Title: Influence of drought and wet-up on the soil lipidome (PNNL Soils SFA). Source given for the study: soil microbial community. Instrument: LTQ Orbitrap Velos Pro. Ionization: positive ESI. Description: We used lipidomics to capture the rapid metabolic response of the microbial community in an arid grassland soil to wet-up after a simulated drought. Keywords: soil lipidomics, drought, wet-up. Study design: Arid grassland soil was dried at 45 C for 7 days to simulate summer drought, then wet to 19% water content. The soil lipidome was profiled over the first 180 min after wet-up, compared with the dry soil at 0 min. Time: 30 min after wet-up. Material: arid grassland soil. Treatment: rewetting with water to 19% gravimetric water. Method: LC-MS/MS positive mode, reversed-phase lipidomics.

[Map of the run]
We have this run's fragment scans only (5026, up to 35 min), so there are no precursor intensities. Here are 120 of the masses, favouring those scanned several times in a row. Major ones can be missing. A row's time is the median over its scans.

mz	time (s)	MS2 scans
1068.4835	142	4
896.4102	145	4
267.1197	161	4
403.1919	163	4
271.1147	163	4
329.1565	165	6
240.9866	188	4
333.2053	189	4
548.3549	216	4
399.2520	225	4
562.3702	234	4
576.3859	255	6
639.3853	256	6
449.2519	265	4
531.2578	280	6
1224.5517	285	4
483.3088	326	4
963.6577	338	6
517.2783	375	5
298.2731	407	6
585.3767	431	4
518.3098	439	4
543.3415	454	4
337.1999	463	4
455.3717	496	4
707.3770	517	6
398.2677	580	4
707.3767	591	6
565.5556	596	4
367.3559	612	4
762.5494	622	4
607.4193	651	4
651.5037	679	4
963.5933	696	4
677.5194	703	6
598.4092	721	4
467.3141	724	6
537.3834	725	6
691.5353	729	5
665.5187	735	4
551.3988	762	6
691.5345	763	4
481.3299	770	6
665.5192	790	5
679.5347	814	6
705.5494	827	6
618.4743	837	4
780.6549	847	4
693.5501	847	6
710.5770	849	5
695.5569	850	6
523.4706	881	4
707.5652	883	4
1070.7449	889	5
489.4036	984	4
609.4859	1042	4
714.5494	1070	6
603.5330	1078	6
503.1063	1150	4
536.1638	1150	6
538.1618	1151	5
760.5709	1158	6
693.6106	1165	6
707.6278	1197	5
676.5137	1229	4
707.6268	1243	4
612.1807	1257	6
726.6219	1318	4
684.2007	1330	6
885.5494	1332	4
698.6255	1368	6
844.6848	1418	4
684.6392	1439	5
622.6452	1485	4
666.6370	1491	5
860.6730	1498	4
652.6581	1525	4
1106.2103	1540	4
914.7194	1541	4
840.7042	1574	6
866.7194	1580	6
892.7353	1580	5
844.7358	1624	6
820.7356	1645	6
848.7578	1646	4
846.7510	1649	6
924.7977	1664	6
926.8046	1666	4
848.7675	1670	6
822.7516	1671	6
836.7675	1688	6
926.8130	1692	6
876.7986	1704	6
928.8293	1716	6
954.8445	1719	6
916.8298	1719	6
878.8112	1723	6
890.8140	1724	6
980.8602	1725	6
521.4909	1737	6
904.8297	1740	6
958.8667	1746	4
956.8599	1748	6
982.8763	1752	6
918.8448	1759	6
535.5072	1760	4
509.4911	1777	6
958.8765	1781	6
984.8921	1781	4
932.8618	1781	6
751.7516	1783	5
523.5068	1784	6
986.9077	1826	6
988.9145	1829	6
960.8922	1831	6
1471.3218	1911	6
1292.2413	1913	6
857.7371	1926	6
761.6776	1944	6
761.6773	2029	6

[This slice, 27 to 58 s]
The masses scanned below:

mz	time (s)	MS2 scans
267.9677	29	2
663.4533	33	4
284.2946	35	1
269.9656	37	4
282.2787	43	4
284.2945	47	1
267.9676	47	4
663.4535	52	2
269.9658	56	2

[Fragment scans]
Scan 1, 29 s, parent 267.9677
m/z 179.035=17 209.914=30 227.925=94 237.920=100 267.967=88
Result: Reads as inorganic or metal-containing ion.

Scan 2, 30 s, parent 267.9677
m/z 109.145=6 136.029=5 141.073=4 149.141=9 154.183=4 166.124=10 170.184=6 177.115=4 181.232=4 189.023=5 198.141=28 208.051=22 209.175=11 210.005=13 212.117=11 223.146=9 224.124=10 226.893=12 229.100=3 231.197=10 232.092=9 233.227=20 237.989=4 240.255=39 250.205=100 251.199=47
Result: Reads as inorganic or metal-containing ion. This scan alone may not settle the call.

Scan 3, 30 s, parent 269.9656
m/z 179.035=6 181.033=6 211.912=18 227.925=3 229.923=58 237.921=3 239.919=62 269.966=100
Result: Reads as inorganic or metal-containing ion.

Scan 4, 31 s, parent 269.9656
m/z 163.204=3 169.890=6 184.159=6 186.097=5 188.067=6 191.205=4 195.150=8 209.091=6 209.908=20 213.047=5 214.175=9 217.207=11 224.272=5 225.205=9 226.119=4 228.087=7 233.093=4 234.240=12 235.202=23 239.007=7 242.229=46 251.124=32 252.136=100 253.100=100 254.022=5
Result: Reads as inorganic or metal-containing ion. This scan alone may not settle the call.

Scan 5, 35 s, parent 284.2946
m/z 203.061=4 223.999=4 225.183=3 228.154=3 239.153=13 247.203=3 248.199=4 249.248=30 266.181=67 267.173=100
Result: Best ion formula, uncertain: C18H38NO+. Some main peaks are unassigned, so the spectrum may be mixed.

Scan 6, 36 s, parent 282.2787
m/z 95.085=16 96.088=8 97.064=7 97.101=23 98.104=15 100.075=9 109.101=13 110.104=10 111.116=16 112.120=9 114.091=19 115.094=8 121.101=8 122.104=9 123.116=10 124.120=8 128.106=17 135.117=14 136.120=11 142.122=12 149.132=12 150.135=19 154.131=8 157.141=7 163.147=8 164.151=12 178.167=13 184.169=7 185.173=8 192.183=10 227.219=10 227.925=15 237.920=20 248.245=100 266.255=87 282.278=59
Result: Composition C18H36NO+; not identified further. Some main peaks are unassigned, so the spectrum may be mixed.

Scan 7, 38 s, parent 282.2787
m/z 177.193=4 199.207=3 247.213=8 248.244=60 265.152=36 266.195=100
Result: Best ion formula, uncertain: C18H36NO+. This scan alone may not settle the call. Some main peaks are unassigned, so the spectrum may be mixed.

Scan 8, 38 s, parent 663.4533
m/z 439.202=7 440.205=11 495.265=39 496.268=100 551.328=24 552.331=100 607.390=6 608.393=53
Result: Composition C42H64O4P+; not identified further.

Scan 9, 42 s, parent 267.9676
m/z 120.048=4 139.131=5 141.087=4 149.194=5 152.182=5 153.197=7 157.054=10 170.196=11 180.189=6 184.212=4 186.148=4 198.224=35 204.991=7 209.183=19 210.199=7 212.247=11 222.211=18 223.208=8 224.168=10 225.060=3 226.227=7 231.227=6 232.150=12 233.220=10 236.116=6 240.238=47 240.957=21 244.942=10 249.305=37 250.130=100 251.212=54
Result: Reads as inorganic or metal-containing ion. This scan alone may not settle the call.

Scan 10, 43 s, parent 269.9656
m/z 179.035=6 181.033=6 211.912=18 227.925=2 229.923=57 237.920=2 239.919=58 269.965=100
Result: Reads as inorganic or metal-containing ion.

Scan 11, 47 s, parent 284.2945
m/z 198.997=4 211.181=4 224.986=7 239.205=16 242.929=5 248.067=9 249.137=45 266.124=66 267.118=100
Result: Best ion formula, uncertain: C18H38NO+. Some main peaks are unassigned, so the spectrum may be mixed.

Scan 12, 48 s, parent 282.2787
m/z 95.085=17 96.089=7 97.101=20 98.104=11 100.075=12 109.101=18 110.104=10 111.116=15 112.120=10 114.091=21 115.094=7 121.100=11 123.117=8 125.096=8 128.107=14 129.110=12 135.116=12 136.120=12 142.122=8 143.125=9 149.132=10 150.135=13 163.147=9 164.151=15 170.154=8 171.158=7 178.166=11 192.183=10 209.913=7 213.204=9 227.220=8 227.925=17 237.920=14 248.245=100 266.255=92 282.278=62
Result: Composition C18H36NO+; not identified further. Some main peaks are unassigned, so the spectrum may be mixed.

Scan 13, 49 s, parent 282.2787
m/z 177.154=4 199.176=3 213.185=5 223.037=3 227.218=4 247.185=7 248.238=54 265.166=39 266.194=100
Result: Best ion formula, uncertain: C18H36NO+. Some main peaks are unassigned, so the spectrum may be mixed.

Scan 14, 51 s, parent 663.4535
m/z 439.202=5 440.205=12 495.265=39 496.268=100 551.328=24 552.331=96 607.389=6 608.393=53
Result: Composition C42H64O4P+; not identified further. Some main peaks are unassigned, so the spectrum may be mixed.

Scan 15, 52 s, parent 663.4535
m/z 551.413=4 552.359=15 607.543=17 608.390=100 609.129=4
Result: Composition C42H64O4P+; not identified further. This scan alone may not settle the call. Some main peaks are unassigned, so the spectrum may be mixed.

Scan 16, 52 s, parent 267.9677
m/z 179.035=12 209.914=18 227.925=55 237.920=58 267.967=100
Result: Reads as inorganic or metal-containing ion.

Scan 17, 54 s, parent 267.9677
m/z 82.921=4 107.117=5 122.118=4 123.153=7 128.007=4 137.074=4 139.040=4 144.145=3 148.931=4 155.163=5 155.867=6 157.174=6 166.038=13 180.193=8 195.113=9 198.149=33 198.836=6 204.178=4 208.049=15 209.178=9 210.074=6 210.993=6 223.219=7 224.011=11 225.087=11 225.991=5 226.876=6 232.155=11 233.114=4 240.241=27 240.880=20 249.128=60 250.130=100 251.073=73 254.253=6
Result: Reads as inorganic or metal-containing ion. This scan alone may not settle the call.

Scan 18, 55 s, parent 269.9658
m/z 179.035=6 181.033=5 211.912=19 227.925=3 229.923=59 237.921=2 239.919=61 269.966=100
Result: Reads as inorganic or metal-containing ion.

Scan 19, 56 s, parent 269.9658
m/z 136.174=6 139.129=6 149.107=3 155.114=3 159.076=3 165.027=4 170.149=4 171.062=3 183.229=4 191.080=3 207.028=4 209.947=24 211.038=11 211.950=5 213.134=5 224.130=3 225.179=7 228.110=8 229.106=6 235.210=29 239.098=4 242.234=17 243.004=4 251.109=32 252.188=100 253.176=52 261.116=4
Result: Reads as inorganic or metal-containing ion. This scan alone may not settle the call.

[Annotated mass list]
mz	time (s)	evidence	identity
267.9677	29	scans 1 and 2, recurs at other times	probably an inorganic or metal-containing ion (perhaps background, or a peak's tail)
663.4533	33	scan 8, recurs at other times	probably C42H64O4P+ (perhaps background, or a peak's tail)
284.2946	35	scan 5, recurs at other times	tentatively C18H38NO+ (the spectrum may be mixed) (perhaps background, or a peak's tail)
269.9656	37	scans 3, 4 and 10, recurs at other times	probably an inorganic or metal-containing ion (perhaps background, or a peak's tail)
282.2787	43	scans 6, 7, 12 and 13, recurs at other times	probably C18H36NO+ (the spectrum may be mixed) (perhaps background, or a peak's tail)
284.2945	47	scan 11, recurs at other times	tentatively C18H38NO+ (the spectrum may be mixed) (perhaps background, or a peak's tail)
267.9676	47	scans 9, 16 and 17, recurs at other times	probably an inorganic or metal-containing ion (perhaps background, or a peak's tail)
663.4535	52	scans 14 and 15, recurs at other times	probably C42H64O4P+ (the spectrum may be mixed) (perhaps background, or a peak's tail)
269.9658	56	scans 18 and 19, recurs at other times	probably an inorganic or metal-containing ion (perhaps background, or a peak's tail)